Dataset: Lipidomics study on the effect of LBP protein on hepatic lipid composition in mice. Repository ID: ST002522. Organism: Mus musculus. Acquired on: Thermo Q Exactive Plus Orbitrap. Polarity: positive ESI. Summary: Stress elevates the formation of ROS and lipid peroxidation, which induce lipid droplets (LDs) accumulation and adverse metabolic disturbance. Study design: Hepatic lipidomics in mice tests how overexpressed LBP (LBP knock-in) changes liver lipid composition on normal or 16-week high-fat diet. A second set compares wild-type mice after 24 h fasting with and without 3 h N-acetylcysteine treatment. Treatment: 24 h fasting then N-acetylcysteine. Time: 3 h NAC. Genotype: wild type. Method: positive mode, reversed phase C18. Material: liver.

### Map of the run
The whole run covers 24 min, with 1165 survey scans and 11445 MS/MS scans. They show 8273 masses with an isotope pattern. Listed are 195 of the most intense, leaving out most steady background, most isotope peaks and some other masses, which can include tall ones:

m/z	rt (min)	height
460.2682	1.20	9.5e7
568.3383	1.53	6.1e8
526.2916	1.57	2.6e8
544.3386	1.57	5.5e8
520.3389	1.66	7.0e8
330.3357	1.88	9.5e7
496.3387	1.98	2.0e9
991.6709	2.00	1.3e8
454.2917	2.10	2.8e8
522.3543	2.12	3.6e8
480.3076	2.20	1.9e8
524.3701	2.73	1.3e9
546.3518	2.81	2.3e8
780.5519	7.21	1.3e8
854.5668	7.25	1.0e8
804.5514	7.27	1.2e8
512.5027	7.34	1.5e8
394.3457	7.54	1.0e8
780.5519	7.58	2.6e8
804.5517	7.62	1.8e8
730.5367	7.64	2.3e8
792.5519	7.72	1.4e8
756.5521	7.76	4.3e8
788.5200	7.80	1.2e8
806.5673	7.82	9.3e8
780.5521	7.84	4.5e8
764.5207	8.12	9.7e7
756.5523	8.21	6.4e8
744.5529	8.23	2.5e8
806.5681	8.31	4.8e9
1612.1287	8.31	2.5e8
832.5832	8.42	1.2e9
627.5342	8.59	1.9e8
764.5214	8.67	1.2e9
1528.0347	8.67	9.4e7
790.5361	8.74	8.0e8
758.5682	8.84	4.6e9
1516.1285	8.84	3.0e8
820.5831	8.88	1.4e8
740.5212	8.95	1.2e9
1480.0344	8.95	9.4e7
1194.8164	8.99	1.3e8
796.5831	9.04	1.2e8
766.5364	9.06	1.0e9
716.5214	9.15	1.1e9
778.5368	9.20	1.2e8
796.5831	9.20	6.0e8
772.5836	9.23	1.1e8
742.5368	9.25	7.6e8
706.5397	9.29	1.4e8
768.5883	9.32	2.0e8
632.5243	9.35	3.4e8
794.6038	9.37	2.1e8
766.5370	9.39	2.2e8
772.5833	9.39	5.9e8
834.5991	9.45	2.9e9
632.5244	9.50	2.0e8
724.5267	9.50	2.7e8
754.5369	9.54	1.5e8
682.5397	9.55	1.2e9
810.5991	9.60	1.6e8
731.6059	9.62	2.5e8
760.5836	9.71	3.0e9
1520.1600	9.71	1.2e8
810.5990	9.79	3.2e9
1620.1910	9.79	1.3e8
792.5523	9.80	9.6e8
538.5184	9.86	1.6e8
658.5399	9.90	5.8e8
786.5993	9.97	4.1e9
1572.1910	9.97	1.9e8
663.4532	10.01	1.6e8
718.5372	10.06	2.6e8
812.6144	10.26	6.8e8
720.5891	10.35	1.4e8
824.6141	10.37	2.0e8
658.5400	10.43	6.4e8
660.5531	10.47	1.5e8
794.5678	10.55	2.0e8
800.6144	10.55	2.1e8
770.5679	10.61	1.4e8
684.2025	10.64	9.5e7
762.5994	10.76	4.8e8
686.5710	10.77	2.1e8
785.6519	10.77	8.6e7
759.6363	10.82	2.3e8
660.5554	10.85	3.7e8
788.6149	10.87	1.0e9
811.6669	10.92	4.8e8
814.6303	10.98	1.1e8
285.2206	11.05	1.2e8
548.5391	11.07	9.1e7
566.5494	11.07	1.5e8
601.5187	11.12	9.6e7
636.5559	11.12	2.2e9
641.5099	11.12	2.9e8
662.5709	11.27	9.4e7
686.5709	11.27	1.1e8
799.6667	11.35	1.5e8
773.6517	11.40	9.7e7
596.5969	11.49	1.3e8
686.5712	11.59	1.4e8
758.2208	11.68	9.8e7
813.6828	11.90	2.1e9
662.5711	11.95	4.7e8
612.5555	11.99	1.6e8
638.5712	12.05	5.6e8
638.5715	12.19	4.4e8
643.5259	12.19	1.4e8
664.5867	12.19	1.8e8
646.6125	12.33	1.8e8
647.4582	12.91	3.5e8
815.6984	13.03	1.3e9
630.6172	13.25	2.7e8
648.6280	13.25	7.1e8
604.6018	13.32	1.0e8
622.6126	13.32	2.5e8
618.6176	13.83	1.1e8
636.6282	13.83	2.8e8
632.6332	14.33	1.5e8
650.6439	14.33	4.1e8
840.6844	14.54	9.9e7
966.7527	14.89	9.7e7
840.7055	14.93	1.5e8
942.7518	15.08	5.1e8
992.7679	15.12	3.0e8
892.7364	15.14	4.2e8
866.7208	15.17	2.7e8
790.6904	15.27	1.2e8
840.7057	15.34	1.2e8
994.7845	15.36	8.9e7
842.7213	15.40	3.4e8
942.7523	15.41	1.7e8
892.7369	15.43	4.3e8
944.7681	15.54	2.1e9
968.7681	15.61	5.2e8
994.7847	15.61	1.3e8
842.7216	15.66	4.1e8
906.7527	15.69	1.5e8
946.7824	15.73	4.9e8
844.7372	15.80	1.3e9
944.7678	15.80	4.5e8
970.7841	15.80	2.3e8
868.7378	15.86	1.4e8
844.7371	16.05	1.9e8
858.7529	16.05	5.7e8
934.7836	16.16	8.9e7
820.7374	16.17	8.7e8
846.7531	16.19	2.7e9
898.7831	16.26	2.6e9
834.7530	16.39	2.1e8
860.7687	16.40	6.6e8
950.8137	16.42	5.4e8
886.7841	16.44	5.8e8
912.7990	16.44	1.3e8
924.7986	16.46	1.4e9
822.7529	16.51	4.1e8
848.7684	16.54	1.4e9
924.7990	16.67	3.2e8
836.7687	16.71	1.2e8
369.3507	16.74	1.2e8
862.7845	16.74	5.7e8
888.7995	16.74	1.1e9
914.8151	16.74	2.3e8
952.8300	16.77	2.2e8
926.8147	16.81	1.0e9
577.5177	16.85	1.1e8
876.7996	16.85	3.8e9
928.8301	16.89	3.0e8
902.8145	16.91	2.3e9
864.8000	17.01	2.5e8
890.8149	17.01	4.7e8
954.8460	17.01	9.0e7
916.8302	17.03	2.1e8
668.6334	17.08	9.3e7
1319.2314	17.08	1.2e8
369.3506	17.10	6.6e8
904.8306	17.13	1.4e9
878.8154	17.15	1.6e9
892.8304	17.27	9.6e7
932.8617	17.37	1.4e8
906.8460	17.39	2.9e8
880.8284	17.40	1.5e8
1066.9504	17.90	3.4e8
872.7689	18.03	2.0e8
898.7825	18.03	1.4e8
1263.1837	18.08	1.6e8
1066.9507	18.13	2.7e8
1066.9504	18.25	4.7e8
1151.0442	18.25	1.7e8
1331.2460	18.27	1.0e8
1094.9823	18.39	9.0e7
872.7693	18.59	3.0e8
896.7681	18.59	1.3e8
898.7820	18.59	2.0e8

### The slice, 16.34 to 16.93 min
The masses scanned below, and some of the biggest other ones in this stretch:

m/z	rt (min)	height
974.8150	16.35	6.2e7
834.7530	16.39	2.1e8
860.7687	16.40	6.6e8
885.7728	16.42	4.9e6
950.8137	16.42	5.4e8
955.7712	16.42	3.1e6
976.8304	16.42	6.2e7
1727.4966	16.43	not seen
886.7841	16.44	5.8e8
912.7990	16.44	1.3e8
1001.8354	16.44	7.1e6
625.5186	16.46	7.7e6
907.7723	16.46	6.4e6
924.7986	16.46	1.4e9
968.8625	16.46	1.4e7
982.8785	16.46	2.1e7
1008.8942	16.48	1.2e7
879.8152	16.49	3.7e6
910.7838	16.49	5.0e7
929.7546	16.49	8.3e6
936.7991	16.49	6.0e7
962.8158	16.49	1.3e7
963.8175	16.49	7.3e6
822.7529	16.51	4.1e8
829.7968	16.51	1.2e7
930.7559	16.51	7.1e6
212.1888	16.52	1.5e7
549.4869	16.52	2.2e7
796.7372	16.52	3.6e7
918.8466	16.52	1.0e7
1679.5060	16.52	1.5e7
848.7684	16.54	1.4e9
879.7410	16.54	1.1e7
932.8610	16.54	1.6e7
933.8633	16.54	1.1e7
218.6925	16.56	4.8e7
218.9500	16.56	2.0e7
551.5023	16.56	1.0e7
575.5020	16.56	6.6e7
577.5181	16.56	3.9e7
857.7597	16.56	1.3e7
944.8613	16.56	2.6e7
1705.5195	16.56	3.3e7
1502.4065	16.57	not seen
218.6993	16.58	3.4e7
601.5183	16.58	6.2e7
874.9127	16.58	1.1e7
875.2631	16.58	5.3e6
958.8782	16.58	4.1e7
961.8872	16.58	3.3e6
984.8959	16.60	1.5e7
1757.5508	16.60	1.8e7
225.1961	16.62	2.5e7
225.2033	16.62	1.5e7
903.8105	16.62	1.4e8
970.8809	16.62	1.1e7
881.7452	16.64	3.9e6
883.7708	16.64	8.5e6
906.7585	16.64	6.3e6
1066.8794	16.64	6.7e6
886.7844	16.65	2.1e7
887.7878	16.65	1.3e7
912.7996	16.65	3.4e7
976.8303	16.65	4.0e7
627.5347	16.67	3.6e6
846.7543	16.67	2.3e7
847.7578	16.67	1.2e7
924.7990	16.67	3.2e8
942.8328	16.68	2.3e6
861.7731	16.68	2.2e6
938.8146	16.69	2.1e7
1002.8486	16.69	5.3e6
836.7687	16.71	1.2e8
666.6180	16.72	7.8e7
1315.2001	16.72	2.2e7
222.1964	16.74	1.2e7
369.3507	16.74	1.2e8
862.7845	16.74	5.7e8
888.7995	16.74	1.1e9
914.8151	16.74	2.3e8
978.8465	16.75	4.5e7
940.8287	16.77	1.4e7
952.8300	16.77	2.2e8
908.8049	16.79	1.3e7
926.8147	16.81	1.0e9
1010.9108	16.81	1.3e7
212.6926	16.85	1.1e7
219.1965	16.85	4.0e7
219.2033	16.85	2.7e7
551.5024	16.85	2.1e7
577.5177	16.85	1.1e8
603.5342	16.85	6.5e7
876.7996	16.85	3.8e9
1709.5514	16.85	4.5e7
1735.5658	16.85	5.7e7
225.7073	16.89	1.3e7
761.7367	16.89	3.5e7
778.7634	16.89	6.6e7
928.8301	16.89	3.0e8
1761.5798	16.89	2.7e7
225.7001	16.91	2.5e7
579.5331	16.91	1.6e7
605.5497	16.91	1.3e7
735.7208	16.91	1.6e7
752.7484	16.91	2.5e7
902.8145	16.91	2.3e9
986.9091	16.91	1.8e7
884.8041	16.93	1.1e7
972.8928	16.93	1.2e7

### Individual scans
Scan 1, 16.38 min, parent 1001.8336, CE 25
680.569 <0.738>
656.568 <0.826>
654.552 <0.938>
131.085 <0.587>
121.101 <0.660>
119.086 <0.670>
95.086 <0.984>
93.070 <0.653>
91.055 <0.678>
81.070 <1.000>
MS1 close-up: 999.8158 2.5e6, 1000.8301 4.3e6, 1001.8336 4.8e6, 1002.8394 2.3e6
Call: Ion formula probably C65H110NO6+.

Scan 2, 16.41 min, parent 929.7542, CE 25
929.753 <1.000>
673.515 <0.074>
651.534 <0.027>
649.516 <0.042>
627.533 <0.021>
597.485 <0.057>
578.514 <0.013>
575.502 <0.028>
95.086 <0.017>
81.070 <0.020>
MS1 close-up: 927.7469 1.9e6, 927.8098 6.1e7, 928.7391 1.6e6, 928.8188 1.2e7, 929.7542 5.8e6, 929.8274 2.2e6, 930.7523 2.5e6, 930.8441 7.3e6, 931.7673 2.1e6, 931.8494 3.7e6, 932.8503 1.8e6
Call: Fragments with one fitting formula: 95.086 C7H11+, 81.070 C6H9+.

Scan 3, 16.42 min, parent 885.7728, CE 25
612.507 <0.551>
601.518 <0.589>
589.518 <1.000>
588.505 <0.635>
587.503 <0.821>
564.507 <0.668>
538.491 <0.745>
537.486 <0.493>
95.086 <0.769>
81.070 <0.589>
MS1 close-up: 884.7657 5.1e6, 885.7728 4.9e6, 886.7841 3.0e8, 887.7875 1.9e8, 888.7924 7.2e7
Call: The ion is C56H102NO6+. Class: Glycerolipids. What was isolated is the M+1 isotope of that ion.

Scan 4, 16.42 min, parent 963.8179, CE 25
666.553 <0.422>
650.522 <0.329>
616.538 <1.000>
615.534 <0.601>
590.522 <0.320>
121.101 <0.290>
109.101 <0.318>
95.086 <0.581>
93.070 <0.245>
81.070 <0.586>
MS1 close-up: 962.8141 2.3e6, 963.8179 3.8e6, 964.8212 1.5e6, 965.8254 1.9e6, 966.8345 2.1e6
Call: The ion is C62H108NO6+. What was isolated is the M+1 isotope of that ion.

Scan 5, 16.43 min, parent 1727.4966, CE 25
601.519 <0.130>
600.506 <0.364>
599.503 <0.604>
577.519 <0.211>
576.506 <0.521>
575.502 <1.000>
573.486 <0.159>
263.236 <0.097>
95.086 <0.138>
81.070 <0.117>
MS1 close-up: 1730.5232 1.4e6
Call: The ion is C110H200NO12+. Another ion of the same compound would help confirm this. Some main peaks are unassigned, so the spectrum may be mixed.

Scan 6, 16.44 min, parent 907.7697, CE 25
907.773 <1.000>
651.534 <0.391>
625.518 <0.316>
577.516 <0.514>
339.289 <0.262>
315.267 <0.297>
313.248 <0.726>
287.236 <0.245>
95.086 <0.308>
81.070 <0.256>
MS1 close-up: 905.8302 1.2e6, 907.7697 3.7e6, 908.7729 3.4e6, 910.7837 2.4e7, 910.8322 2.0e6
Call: Ion formula probably C59H103O6+. Class: Glycerolipids.
Peak assignments: 907.773 C59H103O6+ precursor | 651.534 C43H71O4+ | 625.518 C41H69O4+ | 339.289 C21H39O3+ | 287.236 C20H31O+ | 95.086 C7H11+ | 81.070 C6H9+

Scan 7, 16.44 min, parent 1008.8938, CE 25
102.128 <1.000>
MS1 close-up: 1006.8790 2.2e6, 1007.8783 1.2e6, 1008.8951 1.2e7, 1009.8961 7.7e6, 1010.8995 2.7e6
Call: Ion formula probably C65H118NO6+. Class: Glycerolipids. A better scan would help confirm this.

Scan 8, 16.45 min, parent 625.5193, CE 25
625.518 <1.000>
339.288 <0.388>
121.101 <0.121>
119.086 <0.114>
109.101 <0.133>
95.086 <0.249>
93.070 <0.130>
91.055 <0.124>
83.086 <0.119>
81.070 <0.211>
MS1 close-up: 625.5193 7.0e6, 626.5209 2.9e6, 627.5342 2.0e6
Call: The ion is C41H69O4+. Class: Glycerolipids.
Peak assignments: 625.518 C41H69O4+ precursor | 121.101 C9H13+ | 119.086 C9H11+ | 109.101 C8H13+ | 95.086 C7H11+ | 93.070 C7H9+ | 91.055 C7H7+ | 83.086 C6H11+ | 81.070 C6H9+

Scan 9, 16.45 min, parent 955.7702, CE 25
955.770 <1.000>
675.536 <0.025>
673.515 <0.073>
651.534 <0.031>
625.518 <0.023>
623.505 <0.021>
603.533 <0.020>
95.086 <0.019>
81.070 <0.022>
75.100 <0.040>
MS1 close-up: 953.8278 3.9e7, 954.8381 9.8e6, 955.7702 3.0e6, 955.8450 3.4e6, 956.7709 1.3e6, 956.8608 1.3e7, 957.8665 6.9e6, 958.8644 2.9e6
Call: The ion is C61H104NaO6+. Class: Glycerolipids. The spectrum may be mixed.
Peak assignments: 955.770 C61H104NaO6+ precursor | 95.086 C7H11+ | 81.070 C6H9+

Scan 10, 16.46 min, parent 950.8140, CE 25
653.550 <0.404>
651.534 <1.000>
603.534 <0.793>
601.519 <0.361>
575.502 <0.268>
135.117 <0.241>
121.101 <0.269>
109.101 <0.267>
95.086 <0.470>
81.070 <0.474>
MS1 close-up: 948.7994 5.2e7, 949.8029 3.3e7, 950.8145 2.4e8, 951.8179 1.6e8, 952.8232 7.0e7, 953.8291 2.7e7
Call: [M+NH4]+ of TG 58:7, C61H104O6 (rule-based lipid annotation). Sum composition; the individual chains are not resolved.
Peak assignments: 653.550 C43H73O4+ | 651.534 C43H71O4+ | 603.534 C39H71O4+ | 601.519 C39H69O4+ | 135.117 C10H15+ | 121.101 C9H13+ | 109.101 C8H13+ | 95.086 C7H11+ | 81.070 C6H9+

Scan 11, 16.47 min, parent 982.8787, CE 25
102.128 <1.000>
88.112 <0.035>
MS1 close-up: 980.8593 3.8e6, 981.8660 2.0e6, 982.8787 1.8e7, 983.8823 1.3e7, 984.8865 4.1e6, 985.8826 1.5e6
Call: Ion formula probably C63H116NO6+.

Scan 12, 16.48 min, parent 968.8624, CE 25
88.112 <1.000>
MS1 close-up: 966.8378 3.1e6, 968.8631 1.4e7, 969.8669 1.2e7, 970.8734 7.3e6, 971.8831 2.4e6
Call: Ion formula probably C62H114NO6+. Class: Glycerolipids.

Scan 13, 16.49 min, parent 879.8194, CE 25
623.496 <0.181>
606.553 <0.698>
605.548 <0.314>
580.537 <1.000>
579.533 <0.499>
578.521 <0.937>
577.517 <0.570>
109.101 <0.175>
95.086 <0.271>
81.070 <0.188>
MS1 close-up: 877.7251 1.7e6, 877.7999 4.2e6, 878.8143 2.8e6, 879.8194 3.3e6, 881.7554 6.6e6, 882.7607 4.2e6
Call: Ion formula probably C55H108NO6+. What was isolated is the M+1 isotope of that ion.

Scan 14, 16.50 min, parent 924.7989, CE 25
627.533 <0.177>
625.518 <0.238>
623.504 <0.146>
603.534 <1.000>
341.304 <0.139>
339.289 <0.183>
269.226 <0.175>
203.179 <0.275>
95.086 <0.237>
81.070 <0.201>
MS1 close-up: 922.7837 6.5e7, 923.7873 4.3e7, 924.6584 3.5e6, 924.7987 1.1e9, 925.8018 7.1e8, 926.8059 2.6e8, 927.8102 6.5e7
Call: Appears at about the same time as scan 6, and the two masses fit one molecule, C59H102O6, as [M+H]+ there and [M+NH4]+ here. triacylglycerol; TG 56:6; C59H102O6; [M+NH4]+.
Peak assignments: 625.518 C41H69O4+ | 623.504 C41H67O4+ | 603.534 C39H71O4+ | 341.304 C21H41O3+ | 339.289 C21H39O3+ | 269.226 C20H29+ | 203.179 C15H23+ | 95.086 C7H11+ | 81.070 C6H9+

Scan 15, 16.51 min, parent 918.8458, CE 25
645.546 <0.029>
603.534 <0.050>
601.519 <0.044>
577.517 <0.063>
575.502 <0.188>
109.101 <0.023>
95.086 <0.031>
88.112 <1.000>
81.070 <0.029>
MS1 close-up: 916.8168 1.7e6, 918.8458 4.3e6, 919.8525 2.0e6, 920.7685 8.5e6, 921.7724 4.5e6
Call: Ion formula probably C58H112NO6+.
Peak assignments: 603.534 C39H71O4+ | 575.502 C37H67O4+

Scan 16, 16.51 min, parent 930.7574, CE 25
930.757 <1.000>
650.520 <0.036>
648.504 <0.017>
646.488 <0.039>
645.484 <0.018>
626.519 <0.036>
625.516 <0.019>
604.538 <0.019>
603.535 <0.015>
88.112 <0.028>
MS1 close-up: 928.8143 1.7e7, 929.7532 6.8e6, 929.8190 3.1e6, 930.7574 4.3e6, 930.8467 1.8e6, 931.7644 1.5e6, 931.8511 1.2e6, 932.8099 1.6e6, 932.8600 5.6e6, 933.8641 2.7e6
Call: Ion formula probably C59H102NaO6+. What was isolated is the M+1 isotope of that ion.

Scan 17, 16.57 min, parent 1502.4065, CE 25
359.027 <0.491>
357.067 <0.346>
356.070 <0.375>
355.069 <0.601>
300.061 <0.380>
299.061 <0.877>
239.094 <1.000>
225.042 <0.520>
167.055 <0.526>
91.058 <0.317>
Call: Reads as siloxane background ion.

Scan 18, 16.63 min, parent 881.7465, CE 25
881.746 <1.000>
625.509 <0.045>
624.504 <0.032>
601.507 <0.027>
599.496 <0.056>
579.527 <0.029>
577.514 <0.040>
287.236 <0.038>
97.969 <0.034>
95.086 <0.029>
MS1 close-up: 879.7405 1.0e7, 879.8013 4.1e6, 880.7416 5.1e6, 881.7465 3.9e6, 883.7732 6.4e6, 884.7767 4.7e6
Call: Ion formula probably C55H100NaO6+. What was isolated is the M+2 isotope of that ion.

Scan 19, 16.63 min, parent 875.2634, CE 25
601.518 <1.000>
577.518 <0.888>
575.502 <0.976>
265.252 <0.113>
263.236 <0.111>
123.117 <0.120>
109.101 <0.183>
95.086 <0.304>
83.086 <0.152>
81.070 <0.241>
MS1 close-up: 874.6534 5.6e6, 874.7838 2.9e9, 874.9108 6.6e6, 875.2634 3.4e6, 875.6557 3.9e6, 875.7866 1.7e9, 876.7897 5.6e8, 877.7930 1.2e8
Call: Fragments with one fitting formula: 123.117 C9H15+, 109.101 C8H13+, 95.086 C7H11+, 83.086 C6H11+, 81.070 C6H9+. The spectrum may be mixed.

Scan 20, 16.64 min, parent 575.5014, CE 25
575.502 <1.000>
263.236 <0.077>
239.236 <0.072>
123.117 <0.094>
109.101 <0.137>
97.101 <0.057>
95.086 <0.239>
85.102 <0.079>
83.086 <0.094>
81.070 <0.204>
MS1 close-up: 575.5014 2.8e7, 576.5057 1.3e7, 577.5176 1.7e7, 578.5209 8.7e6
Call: Formula candidates: C37H67O4+, score 0.89. If C37H67O4+: fragment formulas: 263.236 C18H31O+, 239.236 C16H31O+, 123.117 C9H15+, 109.101 C8H13+, 97.101 C7H13+, 95.086 C7H11+, 85.102 C6H13+, 83.086 C6H11+, 81.070 C6H9+.

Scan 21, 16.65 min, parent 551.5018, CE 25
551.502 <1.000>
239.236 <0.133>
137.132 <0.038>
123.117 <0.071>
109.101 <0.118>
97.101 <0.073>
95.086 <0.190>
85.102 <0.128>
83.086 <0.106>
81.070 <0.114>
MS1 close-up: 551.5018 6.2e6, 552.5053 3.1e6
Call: The ion is C35H67O4+. Class: Glycerolipids.
Peak assignments: 551.502 C35H67O4+ precursor | 239.236 C16H31O+ | 137.132 C10H17+ | 123.117 C9H15+ | 109.101 C8H13+ | 97.101 C7H13+ | 95.086 C7H11+ | 85.102 C6H13+ | 83.086 C6H11+ | 81.070 C6H9+

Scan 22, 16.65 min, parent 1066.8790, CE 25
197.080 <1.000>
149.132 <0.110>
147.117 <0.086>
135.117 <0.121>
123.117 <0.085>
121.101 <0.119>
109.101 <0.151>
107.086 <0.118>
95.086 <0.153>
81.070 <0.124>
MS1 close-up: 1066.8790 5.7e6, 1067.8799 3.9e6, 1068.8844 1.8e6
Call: Fragments with one fitting formula: 149.132 C11H17+, 147.117 C11H15+, 135.117 C10H15+, 123.117 C9H15+, 121.101 C9H13+, 109.101 C8H13+, 107.086 C8H11+, 95.086 C7H11+, 81.070 C6H9+.

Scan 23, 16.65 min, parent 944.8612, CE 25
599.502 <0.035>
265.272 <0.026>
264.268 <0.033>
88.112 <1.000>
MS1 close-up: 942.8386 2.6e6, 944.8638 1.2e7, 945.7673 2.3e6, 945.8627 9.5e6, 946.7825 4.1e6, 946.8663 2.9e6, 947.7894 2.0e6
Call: Ion formula probably C60H114NO6+.

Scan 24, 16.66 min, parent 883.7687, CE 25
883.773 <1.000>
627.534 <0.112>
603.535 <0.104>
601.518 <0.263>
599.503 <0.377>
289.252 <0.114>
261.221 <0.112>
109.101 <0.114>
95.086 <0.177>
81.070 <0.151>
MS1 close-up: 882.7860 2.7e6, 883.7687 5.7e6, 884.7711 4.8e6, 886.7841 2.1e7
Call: C57H103O6+; most likely C57H102O6 as [M+H]+. No structure assigned.
Peak assignments: 883.773 C57H103O6+ precursor | 627.534 C41H71O4+ | 603.535 C39H71O4+ | 601.518 C39H69O4+ | 599.503 C39H67O4+ | 289.252 C20H33O+ | 109.101 C8H13+ | 95.086 C7H11+ | 81.070 C6H9+

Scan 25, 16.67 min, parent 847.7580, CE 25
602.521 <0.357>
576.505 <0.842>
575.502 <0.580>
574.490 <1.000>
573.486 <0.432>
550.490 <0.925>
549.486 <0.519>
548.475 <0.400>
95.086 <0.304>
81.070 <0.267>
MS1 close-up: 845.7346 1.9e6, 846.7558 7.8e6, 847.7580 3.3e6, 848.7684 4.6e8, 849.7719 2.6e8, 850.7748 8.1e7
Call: The ion is C53H100NO6+. What was isolated is the M+1 isotope of that ion.

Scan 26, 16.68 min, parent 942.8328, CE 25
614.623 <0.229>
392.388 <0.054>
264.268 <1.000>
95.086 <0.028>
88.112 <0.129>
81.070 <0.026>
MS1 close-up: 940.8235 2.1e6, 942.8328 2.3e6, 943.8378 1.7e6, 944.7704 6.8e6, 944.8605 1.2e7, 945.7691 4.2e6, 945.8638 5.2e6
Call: Ion formula probably C60H110NO6+. What was isolated is the M+2 isotope of that ion.

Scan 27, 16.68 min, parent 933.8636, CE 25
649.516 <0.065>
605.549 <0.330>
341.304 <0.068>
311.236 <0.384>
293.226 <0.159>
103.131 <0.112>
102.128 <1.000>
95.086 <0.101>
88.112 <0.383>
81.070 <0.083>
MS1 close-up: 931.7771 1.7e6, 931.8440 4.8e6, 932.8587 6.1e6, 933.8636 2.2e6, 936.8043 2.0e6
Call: Fragments with one fitting formula: 102.128 C6H16N+, 95.086 C7H11+, 88.112 C5H14N+, 81.070 C6H9+.

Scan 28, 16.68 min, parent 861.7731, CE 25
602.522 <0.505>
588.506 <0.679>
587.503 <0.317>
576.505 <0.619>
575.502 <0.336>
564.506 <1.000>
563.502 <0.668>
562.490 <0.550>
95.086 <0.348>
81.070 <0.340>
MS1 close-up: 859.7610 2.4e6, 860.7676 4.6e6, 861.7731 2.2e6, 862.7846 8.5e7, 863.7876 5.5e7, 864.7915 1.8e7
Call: Ion formula probably C54H102NO6+. What was isolated is the M+1 isotope of that ion.

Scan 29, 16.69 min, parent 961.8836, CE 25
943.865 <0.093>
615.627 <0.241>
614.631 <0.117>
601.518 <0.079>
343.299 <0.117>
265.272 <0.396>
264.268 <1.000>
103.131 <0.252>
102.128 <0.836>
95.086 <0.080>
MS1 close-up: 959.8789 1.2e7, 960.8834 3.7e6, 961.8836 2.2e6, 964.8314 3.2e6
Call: Ion formula probably C60H117N2O6+. Another ion of the same compound would help confirm this.

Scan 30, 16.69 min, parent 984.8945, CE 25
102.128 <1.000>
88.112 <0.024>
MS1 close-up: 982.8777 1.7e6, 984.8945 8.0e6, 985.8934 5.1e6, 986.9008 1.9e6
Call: Ion formula probably C63H118NO6+.

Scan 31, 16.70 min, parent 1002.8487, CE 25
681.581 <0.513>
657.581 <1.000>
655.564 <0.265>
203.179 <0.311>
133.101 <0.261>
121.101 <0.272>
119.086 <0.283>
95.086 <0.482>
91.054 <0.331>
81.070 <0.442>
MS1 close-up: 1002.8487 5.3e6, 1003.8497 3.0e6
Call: [M+NH4]+ of TG 62:9, C65H108O6 (rule-based lipid annotation).
Peak assignments: 681.581 C45H77O4+ | 657.581 C43H77O4+ | 203.179 C15H23+ | 133.101 C10H13+ | 121.101 C9H13+ | 119.086 C9H11+ | 95.086 C7H11+ | 91.054 C7H7+ | 81.070 C6H9+

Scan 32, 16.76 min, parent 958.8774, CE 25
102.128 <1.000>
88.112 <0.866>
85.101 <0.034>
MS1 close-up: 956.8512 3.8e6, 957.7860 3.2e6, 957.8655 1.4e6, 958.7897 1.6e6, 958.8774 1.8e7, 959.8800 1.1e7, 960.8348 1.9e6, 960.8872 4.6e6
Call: Ion formula probably C61H116NO6+. A better scan would help confirm this.

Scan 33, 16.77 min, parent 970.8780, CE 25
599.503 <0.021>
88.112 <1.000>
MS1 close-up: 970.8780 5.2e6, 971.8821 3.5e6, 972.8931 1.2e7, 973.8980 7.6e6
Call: Ion formula probably C62H116NO6+. A better scan would help confirm this.

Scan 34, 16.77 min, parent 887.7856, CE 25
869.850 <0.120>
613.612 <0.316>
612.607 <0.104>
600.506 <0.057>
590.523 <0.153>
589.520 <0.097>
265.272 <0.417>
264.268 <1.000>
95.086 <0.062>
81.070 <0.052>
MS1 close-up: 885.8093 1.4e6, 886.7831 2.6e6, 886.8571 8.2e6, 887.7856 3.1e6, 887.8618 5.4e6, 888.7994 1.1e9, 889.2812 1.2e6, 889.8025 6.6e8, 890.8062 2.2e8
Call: The ion is C56H104NO6+. Class: Glycerolipids. What was isolated is the M+1 isotope of that ion. The spectrum may be mixed.

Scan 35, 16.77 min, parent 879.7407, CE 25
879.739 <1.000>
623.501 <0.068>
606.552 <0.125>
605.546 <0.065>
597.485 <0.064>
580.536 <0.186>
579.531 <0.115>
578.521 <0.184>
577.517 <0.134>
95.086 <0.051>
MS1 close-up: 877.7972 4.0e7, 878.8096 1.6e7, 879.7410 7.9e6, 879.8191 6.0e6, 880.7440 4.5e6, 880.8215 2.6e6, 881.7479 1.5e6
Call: The ion is C55H100NaO6+. A better scan would help confirm this.

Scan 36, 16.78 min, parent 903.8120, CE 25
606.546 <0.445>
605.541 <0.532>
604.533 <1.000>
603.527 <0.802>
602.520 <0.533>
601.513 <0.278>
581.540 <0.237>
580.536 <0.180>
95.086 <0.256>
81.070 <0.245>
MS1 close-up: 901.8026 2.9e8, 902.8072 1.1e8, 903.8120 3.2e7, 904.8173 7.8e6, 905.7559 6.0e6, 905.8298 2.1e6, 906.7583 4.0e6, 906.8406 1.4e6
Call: The ion is C56H107N2O6+. Another ion of the same compound would help confirm this.
Peak assignments: 606.546 C38H72NO4+ | 605.541 C38H71NO4+• | 604.533 C38H70NO4+ | 95.086 C7H11+ | 81.070 C6H9+

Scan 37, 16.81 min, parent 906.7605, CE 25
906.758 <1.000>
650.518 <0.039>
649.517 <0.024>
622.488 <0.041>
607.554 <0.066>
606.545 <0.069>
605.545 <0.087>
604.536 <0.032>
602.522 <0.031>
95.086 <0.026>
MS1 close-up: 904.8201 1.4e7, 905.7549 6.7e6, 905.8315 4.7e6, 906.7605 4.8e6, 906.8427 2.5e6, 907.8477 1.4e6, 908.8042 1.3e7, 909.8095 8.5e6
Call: Ion formula probably C57H102NaO6+. What was isolated is the M+1 isotope of that ion.

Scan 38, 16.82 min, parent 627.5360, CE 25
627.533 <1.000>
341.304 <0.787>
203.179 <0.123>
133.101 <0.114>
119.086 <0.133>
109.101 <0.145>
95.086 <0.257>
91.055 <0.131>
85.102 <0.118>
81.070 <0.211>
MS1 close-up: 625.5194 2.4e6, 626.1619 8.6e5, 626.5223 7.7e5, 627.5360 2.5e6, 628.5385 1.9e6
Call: The ion is C41H71O4+. Class: Glycerolipids.
Peak assignments: 627.533 C41H71O4+ precursor | 203.179 C15H23+ | 133.101 C10H13+ | 119.086 C9H11+ | 109.101 C8H13+ | 95.086 C7H11+ | 91.055 C7H7+ | 85.102 C6H13+ | 81.070 C6H9+

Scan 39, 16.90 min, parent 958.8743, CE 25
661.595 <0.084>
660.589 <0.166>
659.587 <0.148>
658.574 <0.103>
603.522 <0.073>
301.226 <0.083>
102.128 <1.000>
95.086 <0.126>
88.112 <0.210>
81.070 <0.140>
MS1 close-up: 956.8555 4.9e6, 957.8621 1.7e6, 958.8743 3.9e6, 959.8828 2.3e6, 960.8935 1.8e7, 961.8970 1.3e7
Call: Ion formula probably C61H116NO6+. A better scan would help confirm this.
Peak assignments: 659.587 C42H77NO4+• | 95.086 C7H11+ | 81.070 C6H9+

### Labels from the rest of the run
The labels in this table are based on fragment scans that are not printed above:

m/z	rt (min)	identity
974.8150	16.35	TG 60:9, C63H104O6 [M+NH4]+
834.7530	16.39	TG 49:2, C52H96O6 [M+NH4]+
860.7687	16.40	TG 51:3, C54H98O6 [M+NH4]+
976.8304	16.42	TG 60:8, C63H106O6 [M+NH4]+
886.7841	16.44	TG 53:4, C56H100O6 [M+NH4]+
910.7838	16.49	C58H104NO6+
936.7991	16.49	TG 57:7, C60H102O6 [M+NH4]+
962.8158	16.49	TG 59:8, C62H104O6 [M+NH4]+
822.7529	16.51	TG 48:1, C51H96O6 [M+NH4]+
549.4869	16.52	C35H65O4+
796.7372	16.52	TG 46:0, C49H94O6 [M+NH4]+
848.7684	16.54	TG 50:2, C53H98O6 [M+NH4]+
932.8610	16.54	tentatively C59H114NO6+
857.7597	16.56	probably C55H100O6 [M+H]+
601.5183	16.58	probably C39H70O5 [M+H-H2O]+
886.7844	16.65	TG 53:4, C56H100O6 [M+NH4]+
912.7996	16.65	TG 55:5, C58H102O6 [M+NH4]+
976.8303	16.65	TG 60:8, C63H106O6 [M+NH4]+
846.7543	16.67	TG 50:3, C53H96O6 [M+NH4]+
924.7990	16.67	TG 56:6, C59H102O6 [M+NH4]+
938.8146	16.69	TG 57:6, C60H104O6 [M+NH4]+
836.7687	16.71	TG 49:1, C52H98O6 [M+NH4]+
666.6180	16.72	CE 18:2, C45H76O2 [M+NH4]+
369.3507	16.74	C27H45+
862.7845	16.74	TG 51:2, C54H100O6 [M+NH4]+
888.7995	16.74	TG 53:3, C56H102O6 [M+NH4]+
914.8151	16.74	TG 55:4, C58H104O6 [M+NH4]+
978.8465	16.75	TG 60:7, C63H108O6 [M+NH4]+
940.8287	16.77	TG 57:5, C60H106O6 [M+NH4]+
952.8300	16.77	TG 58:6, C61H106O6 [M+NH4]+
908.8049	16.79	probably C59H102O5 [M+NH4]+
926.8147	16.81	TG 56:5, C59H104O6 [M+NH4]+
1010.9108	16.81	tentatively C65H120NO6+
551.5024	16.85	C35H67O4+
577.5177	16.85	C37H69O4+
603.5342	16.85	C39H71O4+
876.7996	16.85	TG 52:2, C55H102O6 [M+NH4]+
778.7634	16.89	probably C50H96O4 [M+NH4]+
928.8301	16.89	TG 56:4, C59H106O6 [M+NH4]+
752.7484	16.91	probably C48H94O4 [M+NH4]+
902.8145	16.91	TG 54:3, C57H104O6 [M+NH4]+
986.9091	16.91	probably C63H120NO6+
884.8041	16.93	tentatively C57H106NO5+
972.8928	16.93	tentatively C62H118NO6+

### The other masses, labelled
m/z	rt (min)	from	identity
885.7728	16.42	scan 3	perhaps an isotope peak of C56H102NO6+
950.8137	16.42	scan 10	TG 58:7, C61H104O6 [M+NH4]+
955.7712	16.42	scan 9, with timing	probably [M+Na]+ of the molecule that gives 950.8137 (TG 58:7)
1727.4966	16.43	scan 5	probably C110H200NO12+ (the spectrum may be mixed) (not in the survey scan, so doubtful)
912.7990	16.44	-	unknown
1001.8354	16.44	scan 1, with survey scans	probably an isotope peak of 1000.8308
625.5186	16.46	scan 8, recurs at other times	C41H69O4+ (perhaps background, or a peak's tail)
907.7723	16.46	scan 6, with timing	probably [M+H]+ of the molecule that gives 924.7986 (TG 56:6)
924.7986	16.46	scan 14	TG 56:6, C59H102O6 [M+NH4]+
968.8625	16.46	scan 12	tentatively C62H114NO6+
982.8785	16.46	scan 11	tentatively C63H116NO6+
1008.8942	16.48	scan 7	tentatively C65H118NO6+
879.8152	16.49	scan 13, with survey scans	probably an isotope peak of 878.8127
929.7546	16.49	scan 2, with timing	probably [M+Na]+ of the molecule that gives 924.7986 (TG 56:6)
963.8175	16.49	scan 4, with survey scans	probably an isotope peak of 962.8158
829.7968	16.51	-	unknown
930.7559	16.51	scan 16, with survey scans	probably an isotope peak of 929.7546
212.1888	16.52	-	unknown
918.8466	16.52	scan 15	tentatively C58H112NO6+
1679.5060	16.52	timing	probably [2M+NH4]+ of the molecule that gives 848.7684 (TG 50:2)
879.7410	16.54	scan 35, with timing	probably [M+Na]+ of the molecule that gives 857.7597 (C55H100O6)
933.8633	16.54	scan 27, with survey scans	probably an isotope peak of 932.8610
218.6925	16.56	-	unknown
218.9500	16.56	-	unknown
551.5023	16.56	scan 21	C35H67O4+
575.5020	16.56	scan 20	unknown
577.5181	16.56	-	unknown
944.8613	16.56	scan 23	tentatively C60H114NO6+
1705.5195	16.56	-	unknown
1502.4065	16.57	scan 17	probably a siloxane background ion (not in the survey scan, so doubtful)
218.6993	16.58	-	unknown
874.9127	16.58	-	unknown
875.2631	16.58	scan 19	unknown
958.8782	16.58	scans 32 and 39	tentatively C61H116NO6+
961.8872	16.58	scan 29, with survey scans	probably an isotope peak of 958.8782, and not the ion that its scan alone suggests
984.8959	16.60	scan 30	tentatively C63H118NO6+
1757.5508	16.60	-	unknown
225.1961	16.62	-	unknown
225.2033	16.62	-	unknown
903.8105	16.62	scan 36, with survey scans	probably an isotope peak of 900.7988, and not the ion that its scan alone suggests
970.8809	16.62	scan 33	tentatively C62H116NO6+
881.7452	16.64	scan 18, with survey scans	probably an isotope peak of 879.7410
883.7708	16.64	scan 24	probably C57H102O6 [M+H]+
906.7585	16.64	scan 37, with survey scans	probably an isotope peak of 905.7535
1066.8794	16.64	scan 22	unknown
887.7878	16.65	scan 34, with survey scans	probably an isotope peak of 886.7844
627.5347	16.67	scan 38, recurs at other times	C41H71O4+ (perhaps background, or a peak's tail)
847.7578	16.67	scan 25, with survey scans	probably an isotope peak of 846.7543
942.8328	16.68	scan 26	perhaps an isotope peak of C60H110NO6+
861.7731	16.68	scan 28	perhaps an isotope peak of C54H102NO6+
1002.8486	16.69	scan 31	TG 62:9, C65H108O6 [M+NH4]+
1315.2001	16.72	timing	probably [2M+NH4]+ of the molecule that gives 666.6180 (CE 18:2)
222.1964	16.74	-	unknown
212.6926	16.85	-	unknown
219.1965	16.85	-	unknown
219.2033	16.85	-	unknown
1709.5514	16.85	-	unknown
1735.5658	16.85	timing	probably [2M+NH4]+ of the molecule that gives 876.7996 (TG 52:2)
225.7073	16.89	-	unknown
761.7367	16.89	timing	probably [M+H]+ of the molecule that gives 778.7634 (C50H96O4)
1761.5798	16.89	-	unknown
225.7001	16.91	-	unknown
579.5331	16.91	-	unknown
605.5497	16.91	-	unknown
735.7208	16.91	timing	probably [M+H]+ of the molecule that gives 752.7484 (C48H94O4)

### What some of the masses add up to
- At 16.42 min, 2 masses probably come from one molecule, TG 58:7 (C61H104O6): 950.8137 [M+NH4]+ and 955.7712 [M+Na]+.
- At 16.46 min, 3 masses probably come from one molecule, TG 56:6 (C59H102O6): 924.7986 [M+NH4]+, 907.7723 [M+H]+ and 929.7546 [M+Na]+.
- At 16.54 min, 2 masses probably come from one molecule, TG 50:2 (C53H98O6): 848.7684 [M+NH4]+ and 1679.5060 [2M+NH4]+.
- At 16.56 min, 2 masses probably come from one molecule, C55H100O6: 857.7597 [M+H]+ and 879.7410 [M+Na]+.
- At 16.72 min, 2 masses probably come from one molecule, CE 18:2 (C45H76O2): 666.6180 [M+NH4]+ and 1315.2001 [2M+NH4]+.
- At 16.85 min, 2 masses probably come from one molecule, TG 52:2 (C55H102O6): 876.7996 [M+NH4]+ and 1735.5658 [2M+NH4]+.
- At 16.89 min, 2 masses probably come from one molecule, C50H96O4: 778.7634 [M+NH4]+ and 761.7367 [M+H]+.
- At 16.91 min, 2 masses probably come from one molecule, C48H94O4: 752.7484 [M+NH4]+ and 735.7208 [M+H]+.